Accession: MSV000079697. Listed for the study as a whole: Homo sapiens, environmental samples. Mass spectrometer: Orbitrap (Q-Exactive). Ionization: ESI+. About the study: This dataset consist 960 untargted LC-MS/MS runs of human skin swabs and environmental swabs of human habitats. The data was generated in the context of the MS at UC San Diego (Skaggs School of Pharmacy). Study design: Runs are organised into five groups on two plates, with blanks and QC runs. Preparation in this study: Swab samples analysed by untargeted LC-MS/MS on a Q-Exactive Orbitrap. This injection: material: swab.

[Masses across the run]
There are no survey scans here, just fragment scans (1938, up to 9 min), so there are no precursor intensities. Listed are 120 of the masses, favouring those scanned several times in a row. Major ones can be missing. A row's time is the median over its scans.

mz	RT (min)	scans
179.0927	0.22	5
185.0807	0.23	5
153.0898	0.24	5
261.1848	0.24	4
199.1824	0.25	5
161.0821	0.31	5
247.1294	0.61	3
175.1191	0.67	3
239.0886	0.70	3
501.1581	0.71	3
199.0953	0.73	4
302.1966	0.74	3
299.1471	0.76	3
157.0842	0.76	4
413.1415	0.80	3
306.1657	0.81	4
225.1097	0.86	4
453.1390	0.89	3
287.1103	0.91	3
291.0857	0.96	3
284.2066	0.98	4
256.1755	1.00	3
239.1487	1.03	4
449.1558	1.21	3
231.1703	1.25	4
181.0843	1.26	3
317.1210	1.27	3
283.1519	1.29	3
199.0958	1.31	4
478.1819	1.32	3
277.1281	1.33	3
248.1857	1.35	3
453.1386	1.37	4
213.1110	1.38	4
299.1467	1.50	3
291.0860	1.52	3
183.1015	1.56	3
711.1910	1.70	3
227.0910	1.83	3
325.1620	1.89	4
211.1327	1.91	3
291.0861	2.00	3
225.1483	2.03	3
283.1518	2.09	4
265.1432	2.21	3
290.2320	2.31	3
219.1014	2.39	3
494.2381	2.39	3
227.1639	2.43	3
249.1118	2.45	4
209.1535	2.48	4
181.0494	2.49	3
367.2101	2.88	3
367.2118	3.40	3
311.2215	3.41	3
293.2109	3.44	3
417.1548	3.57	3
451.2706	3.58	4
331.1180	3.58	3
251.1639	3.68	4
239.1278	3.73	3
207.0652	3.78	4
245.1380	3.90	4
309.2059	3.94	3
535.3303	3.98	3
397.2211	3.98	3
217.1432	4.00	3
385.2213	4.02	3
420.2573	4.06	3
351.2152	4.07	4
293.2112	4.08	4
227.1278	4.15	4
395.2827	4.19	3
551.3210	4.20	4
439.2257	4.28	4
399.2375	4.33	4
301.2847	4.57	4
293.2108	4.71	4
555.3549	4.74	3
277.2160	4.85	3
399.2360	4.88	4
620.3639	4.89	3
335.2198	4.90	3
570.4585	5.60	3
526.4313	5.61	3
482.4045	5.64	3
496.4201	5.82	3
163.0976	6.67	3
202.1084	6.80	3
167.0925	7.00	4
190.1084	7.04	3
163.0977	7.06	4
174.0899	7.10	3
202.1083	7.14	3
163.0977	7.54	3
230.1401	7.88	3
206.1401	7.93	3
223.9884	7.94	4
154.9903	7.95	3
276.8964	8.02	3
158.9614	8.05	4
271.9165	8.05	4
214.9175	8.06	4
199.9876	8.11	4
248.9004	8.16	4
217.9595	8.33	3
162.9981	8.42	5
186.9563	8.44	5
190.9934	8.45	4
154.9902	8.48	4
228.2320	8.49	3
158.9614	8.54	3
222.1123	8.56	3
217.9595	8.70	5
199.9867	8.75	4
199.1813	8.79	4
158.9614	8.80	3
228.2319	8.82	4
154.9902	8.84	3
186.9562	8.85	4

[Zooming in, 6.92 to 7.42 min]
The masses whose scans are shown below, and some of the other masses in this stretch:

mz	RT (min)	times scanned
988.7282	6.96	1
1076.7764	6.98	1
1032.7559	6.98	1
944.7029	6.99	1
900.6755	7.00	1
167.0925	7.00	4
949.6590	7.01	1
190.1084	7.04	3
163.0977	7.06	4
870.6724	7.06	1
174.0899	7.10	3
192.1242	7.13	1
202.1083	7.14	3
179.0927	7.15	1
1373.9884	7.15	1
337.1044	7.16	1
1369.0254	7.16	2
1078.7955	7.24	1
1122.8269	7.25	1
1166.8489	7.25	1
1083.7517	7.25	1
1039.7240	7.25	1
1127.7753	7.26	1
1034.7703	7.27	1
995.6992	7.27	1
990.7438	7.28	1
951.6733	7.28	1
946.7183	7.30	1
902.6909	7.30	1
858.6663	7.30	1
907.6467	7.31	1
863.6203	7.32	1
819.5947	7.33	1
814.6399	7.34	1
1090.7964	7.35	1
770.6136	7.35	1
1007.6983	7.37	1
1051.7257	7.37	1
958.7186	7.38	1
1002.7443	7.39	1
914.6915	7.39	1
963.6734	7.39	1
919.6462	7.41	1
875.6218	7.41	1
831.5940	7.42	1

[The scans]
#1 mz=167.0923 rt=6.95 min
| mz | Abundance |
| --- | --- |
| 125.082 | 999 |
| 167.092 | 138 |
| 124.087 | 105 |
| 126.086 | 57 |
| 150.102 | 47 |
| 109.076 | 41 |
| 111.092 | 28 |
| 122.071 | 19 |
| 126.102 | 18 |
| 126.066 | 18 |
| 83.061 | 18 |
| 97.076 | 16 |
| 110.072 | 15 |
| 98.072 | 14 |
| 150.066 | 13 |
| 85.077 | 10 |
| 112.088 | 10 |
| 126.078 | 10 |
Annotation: Peaks explained: 125.082 C5H9N4+, 124.087 C6H10N3+, 109.076 C6H9N2+. Ion formula C7H11N4O+; adduct and structure open. Class: Organonitrogen compounds.

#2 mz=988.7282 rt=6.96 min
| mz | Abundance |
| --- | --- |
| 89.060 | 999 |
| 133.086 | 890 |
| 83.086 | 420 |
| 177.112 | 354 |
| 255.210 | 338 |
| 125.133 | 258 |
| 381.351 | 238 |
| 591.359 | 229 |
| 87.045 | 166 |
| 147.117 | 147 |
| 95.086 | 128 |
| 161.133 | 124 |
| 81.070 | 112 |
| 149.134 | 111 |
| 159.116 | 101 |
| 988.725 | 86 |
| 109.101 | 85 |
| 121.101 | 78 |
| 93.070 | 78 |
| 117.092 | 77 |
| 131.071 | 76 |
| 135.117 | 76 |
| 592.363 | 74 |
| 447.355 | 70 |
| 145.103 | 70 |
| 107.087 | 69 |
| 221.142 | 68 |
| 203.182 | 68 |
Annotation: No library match. No formula scored well. Low-mass fragments fit 133.086 C6H13O3+, 125.133 C9H17+, 89.060 C4H9O2+, 87.045 C4H7O2+, 83.086 C6H11+. Commonly read as 133.086 (polyethylene glycol unit), 89.060 (polyethylene glycol unit), though other structures fit.

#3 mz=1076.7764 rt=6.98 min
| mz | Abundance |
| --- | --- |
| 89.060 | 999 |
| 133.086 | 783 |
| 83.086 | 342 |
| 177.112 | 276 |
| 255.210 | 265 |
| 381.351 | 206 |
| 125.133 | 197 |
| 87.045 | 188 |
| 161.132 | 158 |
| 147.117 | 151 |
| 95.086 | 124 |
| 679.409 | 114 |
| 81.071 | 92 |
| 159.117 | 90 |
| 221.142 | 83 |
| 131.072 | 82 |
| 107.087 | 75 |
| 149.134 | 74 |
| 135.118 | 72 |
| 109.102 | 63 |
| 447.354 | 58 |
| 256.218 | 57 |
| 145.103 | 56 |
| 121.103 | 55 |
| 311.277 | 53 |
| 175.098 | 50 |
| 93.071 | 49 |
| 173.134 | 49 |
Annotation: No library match. No formula scored well. Low-mass fragments fit 133.086 C6H13O3+, 125.133 C9H17+, 89.060 C4H9O2+, 87.045 C4H7O2+, 83.086 C6H11+. Commonly read as 133.086 (polyethylene glycol unit), 89.060 (polyethylene glycol unit), though other structures fit.

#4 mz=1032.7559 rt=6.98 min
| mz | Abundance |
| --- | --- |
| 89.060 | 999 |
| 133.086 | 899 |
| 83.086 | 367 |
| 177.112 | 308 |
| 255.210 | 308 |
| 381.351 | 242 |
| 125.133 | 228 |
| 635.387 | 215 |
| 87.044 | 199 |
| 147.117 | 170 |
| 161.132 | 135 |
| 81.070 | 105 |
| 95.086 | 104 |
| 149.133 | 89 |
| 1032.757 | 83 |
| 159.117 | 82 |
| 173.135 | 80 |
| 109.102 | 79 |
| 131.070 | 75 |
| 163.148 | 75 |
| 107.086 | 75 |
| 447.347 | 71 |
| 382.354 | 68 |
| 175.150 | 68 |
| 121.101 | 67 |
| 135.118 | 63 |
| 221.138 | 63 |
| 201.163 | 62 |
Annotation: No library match. No formula scored well. Low-mass fragments fit 133.086 C6H13O3+, 125.133 C9H17+, 89.060 C4H9O2+, 87.044 C4H7O2+, 83.086 C6H11+. Commonly read as 133.086 (polyethylene glycol unit), 89.060 (polyethylene glycol unit), though other structures fit.

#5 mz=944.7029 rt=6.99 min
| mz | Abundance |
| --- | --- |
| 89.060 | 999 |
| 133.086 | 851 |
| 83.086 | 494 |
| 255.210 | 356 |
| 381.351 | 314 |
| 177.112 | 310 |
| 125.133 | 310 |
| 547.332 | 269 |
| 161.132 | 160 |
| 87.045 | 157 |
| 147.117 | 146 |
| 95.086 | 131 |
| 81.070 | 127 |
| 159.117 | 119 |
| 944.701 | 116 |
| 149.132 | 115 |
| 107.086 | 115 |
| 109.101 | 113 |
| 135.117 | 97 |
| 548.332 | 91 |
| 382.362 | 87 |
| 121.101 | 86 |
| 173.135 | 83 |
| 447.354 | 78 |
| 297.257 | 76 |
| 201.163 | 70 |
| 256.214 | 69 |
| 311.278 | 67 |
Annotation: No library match. No formula scored well. Low-mass fragments fit 161.132 C12H17+, 133.086 C6H13O3+, 125.133 C9H17+, 89.060 C4H9O2+, 83.086 C6H11+. Commonly read as 133.086 (polyethylene glycol unit), 89.060 (polyethylene glycol unit), though other structures fit.

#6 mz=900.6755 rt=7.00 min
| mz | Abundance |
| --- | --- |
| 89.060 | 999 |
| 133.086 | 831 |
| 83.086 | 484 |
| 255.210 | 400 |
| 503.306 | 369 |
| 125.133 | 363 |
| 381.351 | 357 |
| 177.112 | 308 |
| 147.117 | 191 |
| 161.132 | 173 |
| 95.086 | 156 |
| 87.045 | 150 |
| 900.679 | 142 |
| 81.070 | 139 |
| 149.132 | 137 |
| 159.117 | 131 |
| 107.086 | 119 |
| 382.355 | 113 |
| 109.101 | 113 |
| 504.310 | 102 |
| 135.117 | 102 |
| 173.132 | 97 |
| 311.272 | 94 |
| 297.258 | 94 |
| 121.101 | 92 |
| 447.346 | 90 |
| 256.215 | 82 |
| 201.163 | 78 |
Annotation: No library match. No formula scored well. Low-mass fragments fit 147.117 C11H15+, 133.086 C6H13O3+, 125.133 C9H17+, 89.060 C4H9O2+, 83.086 C6H11+. Commonly read as 133.086 (polyethylene glycol unit), 89.060 (polyethylene glycol unit), though other structures fit.

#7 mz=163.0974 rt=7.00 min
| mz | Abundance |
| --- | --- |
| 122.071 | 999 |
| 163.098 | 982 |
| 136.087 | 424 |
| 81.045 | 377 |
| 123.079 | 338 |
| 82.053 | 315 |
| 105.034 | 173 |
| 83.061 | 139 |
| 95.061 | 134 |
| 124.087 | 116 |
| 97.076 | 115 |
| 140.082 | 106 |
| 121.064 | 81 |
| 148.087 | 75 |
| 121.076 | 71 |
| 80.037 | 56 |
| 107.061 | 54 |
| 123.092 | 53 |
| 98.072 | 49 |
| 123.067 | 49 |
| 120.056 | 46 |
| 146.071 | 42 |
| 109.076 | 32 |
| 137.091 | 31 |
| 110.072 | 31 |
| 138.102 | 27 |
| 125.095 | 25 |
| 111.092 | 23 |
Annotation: Ion formula C8H11N4+; adduct and structure open.

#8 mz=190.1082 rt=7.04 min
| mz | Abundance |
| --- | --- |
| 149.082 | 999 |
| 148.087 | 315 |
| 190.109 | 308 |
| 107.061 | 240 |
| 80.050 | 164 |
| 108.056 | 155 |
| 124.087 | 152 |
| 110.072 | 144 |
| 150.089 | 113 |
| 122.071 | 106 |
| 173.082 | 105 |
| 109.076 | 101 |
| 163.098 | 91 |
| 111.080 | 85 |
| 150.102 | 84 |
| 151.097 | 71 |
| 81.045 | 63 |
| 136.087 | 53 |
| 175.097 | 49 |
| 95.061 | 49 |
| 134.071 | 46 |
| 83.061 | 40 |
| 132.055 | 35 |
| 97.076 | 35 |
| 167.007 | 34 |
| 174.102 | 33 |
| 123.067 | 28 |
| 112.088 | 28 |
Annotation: Ion formula C9H12N5+; adduct and structure open.

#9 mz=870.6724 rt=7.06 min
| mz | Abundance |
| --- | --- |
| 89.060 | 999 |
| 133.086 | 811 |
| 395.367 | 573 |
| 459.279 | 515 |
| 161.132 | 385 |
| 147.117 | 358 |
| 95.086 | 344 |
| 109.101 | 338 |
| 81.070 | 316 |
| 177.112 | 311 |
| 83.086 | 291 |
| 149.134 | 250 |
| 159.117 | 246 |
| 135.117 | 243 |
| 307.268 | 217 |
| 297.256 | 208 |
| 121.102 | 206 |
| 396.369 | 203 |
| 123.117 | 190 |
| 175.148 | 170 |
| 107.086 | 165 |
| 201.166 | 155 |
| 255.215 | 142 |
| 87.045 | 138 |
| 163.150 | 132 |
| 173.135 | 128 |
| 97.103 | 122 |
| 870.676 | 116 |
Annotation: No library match. No formula scored well. Low-mass fragments fit 161.132 C12H17+, 147.117 C11H15+, 133.086 C6H13O3+, 95.086 C7H11+, 89.060 C4H9O2+. Commonly read as 133.086 (polyethylene glycol unit), 89.060 (polyethylene glycol unit), though other structures fit.

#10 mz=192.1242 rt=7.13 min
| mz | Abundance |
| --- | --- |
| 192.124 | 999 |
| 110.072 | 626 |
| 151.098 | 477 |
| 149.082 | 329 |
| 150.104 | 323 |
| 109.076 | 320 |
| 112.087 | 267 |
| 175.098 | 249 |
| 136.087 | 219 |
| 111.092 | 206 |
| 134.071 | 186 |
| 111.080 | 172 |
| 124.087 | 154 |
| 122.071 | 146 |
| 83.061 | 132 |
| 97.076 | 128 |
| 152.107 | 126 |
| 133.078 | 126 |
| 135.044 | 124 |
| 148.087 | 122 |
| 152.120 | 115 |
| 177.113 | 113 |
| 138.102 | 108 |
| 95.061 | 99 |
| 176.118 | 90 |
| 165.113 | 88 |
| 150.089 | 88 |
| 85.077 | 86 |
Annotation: Peaks explained: 151.098 C7H11N4+, 149.082 C7H9N4+, 110.072 C5H8N3+. Ion formula C9H14N5+; adduct and structure open.

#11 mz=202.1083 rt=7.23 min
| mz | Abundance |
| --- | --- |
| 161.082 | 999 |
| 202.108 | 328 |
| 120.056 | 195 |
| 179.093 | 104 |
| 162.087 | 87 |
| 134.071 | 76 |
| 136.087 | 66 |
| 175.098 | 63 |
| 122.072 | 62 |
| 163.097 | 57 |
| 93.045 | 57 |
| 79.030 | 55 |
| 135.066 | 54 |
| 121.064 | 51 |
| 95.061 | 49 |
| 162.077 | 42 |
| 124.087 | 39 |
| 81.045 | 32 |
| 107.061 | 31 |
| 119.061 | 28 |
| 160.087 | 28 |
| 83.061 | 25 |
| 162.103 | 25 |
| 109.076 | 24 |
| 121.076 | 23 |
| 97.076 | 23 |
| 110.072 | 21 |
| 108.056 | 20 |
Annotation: Ion formula C10H12N5+; adduct and structure open.

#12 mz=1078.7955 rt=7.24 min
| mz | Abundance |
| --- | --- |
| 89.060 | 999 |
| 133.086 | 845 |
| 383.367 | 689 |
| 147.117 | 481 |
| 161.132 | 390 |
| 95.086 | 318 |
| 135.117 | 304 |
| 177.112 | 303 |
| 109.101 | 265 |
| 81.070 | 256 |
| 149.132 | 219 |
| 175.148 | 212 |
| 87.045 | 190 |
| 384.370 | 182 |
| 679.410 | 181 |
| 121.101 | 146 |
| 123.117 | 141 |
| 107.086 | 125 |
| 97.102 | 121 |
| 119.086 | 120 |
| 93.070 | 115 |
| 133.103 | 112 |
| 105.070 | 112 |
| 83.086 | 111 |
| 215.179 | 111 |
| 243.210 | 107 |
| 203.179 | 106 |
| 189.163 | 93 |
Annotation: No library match. No formula scored well. Low-mass fragments fit 161.132 C12H17+, 147.117 C11H15+, 133.086 C6H13O3+, 95.086 C7H11+, 89.060 C4H9O2+. Commonly read as 133.086 (polyethylene glycol unit), 89.060 (polyethylene glycol unit), though other structures fit.

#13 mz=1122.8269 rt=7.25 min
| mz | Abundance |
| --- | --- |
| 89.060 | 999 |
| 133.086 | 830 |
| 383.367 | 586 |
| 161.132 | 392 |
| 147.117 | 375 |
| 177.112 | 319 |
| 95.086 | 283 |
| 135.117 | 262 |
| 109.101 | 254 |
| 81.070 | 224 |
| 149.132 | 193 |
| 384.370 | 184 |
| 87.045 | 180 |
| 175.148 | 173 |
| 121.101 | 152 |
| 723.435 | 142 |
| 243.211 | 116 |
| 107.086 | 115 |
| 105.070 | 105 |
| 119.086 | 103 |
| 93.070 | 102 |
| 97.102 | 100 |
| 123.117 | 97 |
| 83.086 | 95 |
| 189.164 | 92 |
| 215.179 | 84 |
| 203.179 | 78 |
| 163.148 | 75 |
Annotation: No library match. No formula scored well. Low-mass fragments fit 161.132 C12H17+, 147.117 C11H15+, 133.086 C6H13O3+, 95.086 C7H11+, 89.060 C4H9O2+. Commonly read as 133.086 (polyethylene glycol unit), 89.060 (polyethylene glycol unit), though other structures fit.

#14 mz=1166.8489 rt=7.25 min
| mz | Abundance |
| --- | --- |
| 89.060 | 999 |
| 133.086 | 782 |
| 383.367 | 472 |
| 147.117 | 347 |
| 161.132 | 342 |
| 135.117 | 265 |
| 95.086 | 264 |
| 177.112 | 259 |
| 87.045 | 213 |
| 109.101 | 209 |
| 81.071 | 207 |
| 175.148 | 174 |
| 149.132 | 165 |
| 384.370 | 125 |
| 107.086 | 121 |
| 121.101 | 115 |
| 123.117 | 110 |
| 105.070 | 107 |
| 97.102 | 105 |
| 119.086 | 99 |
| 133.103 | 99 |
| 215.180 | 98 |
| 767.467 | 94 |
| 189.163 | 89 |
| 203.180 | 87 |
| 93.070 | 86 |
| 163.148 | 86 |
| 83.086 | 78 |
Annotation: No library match. No formula scored well. Low-mass fragments fit 161.132 C12H17+, 147.117 C11H15+, 135.117 C10H15+, 133.086 C6H13O3+, 89.060 C4H9O2+. Commonly read as 133.086 (polyethylene glycol unit), 89.060 (polyethylene glycol unit), though other structures fit.

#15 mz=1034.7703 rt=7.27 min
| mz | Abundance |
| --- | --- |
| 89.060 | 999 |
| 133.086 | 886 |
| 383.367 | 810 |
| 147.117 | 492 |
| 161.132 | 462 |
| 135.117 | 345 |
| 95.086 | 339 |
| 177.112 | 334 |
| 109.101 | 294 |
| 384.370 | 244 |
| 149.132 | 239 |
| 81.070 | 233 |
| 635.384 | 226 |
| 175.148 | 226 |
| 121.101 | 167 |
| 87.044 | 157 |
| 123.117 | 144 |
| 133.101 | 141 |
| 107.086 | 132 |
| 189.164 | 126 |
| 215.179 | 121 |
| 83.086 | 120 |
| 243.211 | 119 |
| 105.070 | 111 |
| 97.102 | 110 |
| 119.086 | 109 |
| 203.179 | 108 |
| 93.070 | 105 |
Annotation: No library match. No formula scored well. Low-mass fragments fit 161.132 C12H17+, 147.117 C11H15+, 135.117 C10H15+, 133.086 C6H13O3+, 89.060 C4H9O2+. Commonly read as 133.086 (polyethylene glycol unit), 89.060 (polyethylene glycol unit), though other structures fit.

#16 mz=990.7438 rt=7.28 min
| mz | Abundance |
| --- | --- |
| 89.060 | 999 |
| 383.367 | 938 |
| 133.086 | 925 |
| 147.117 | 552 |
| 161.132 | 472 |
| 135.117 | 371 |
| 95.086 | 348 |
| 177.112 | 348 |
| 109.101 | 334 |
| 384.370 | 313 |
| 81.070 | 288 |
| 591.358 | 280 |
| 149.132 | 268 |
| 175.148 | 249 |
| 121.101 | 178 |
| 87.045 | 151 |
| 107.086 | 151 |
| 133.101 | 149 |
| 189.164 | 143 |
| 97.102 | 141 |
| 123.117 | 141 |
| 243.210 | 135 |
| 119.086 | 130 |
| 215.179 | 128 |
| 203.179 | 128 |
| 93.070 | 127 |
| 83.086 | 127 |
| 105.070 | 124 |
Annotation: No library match. No formula scored well. Low-mass fragments fit 161.132 C12H17+, 147.117 C11H15+, 135.117 C10H15+, 133.086 C6H13O3+, 89.060 C4H9O2+. Commonly read as 133.086 (polyethylene glycol unit), 89.060 (polyethylene glycol unit), though other structures fit.

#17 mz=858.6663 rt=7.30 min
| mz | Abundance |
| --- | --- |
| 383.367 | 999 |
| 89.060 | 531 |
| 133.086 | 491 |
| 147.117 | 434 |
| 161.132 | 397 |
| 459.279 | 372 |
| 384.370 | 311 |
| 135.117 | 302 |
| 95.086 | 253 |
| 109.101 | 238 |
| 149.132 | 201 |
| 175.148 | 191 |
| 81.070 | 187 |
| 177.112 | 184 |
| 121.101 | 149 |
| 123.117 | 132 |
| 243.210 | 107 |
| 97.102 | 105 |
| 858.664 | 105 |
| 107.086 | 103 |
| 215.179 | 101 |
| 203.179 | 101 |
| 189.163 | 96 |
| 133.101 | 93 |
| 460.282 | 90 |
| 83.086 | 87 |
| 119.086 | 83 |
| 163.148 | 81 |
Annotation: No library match. No formula scored well. Low-mass fragments fit 161.132 C12H17+, 147.117 C11H15+, 135.117 C10H15+, 133.086 C6H13O3+, 89.060 C4H9O2+. Commonly read as 133.086 (polyethylene glycol unit), 89.060 (polyethylene glycol unit), though other structures fit.

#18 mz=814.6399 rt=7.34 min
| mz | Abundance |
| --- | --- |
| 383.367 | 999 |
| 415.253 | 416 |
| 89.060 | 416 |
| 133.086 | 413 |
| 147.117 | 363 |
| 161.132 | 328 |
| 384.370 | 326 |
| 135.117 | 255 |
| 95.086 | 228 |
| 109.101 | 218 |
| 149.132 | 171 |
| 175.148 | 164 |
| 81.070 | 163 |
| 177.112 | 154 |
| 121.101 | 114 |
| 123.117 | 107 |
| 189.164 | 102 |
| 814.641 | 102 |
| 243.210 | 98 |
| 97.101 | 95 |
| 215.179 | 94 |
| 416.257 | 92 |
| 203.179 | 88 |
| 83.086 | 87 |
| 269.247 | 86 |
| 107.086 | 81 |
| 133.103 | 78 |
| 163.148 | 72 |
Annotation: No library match. No formula scored well. Low-mass fragments fit 161.132 C12H17+, 147.117 C11H15+, 135.117 C10H15+, 133.086 C6H13O3+, 89.060 C4H9O2+. Commonly read as 133.086 (polyethylene glycol unit), 89.060 (polyethylene glycol unit), though other structures fit.

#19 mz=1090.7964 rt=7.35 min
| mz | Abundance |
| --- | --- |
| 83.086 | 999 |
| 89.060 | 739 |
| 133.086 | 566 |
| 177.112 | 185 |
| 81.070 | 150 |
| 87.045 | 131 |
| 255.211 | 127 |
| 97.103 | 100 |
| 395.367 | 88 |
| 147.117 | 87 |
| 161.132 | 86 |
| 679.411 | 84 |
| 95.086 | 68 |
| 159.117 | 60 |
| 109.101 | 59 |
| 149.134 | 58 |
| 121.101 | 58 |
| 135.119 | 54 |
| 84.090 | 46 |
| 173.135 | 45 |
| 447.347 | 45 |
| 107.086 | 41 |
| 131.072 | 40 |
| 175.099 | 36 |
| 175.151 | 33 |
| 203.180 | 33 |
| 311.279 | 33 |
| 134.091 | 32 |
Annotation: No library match. No formula scored well. Low-mass fragments fit 133.086 C6H13O3+, 89.060 C4H9O2+, 87.045 C4H7O2+, 83.086 C6H11+, 81.070 C6H9+. Commonly read as 133.086 (polyethylene glycol unit), 89.060 (polyethylene glycol unit), though other structures fit.

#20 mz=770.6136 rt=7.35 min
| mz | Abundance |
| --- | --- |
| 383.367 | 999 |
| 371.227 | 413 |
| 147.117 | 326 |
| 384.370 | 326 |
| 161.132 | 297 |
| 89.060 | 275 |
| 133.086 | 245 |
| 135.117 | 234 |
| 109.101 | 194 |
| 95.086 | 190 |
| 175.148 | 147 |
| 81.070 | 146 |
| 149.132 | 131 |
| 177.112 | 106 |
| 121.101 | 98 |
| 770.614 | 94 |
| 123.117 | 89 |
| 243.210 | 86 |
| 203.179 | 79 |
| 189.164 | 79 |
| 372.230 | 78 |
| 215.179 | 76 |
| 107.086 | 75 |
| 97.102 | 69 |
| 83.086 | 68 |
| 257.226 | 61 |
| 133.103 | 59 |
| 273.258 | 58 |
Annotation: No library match. No formula scored well. Low-mass fragments fit 161.132 C12H17+, 147.117 C11H15+, 135.117 C10H15+, 133.086 C6H13O3+, 89.060 C4H9O2+. Commonly read as 133.086 (polyethylene glycol unit), 89.060 (polyethylene glycol unit), though other structures fit.

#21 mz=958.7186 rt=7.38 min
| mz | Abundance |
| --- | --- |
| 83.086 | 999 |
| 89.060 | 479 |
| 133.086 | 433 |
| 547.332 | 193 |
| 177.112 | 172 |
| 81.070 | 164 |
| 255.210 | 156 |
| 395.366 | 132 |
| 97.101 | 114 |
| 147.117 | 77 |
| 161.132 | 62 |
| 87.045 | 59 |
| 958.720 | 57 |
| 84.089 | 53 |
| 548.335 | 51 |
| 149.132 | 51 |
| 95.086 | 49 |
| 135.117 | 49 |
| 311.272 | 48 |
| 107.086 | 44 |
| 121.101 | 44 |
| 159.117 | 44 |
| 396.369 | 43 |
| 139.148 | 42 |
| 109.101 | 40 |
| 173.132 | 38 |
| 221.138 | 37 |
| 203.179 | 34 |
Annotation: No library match. No formula scored well. Low-mass fragments fit 133.086 C6H13O3+, 97.101 C7H13+, 89.060 C4H9O2+, 83.086 C6H11+, 81.070 C6H9+. Commonly read as 133.086 (polyethylene glycol unit), 89.060 (polyethylene glycol unit), though other structures fit.

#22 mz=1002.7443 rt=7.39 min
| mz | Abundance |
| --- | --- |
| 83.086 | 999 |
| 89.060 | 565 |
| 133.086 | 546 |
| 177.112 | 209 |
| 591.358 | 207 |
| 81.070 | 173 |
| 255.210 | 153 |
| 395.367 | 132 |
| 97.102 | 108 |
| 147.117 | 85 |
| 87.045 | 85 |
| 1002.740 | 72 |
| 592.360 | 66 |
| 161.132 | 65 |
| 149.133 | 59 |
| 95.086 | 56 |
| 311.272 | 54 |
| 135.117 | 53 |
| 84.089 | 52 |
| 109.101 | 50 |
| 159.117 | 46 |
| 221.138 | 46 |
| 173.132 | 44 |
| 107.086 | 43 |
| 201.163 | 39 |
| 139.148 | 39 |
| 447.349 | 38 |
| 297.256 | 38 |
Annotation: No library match. No formula scored well. Low-mass fragments fit 133.086 C6H13O3+, 97.102 C7H13+, 89.060 C4H9O2+, 83.086 C6H11+, 81.070 C6H9+. Commonly read as 133.086 (polyethylene glycol unit), 89.060 (polyethylene glycol unit), though other structures fit.

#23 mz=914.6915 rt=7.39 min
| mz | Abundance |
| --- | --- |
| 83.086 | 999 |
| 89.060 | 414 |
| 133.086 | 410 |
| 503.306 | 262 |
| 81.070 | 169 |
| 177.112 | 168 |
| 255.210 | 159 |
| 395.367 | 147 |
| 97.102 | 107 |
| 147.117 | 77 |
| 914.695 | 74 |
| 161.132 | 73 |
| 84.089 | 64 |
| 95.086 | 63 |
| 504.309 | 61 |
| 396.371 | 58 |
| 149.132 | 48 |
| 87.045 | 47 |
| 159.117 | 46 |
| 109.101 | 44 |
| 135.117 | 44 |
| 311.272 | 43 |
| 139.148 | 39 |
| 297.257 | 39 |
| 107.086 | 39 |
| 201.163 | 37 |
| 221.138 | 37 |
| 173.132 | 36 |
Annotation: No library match. No formula scored well. Low-mass fragments fit 133.086 C6H13O3+, 97.102 C7H13+, 89.060 C4H9O2+, 83.086 C6H11+, 81.070 C6H9+. Commonly read as 133.086 (polyethylene glycol unit), 89.060 (polyethylene glycol unit), though other structures fit.

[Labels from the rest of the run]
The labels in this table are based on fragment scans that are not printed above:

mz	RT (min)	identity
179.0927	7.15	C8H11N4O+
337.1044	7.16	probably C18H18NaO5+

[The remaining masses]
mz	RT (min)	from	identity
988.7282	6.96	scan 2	no label
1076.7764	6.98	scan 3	no label
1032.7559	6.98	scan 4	no label
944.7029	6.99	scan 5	no label
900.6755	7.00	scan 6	no label
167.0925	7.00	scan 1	C7H11N4O+
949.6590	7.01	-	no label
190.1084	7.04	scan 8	C9H12N5+
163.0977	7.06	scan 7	C8H11N4+
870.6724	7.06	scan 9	no label
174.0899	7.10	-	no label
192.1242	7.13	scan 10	C9H14N5+
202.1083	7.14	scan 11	C10H12N5+
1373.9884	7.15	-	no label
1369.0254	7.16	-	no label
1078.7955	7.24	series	probably an ethoxylated polymer, in a series with steps of C2H4O
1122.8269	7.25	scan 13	no label
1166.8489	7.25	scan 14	no label
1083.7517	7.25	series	probably an ethoxylated polymer, in a series with steps of C2H4O
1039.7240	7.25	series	probably an ethoxylated polymer, in a series with steps of C2H4O
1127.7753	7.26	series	probably an ethoxylated polymer, in a series with steps of C2H4O
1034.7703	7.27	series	probably an ethoxylated polymer, in a series with steps of C2H4O
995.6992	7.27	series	probably an ethoxylated polymer, in a series with steps of C2H4O
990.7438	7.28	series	probably an ethoxylated polymer, in a series with steps of C2H4O
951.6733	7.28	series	probably an ethoxylated polymer, in a series with steps of C2H4O
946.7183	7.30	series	probably an ethoxylated polymer, in a series with steps of C2H4O
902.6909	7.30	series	probably an ethoxylated polymer, in a series with steps of C2H4O
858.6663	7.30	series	probably an ethoxylated polymer, in a series with steps of C2H4O
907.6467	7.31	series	probably an ethoxylated polymer, in a series with steps of C2H4O
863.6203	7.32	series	probably an ethoxylated polymer, in a series with steps of C2H4O
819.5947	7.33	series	probably an ethoxylated polymer, in a series with steps of C2H4O
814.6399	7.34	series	probably an ethoxylated polymer, in a series with steps of C2H4O
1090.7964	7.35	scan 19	no label
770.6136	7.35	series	probably an ethoxylated polymer, in a series with steps of C2H4O
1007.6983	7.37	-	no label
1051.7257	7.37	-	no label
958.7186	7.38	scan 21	no label
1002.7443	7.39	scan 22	no label
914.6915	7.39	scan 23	no label
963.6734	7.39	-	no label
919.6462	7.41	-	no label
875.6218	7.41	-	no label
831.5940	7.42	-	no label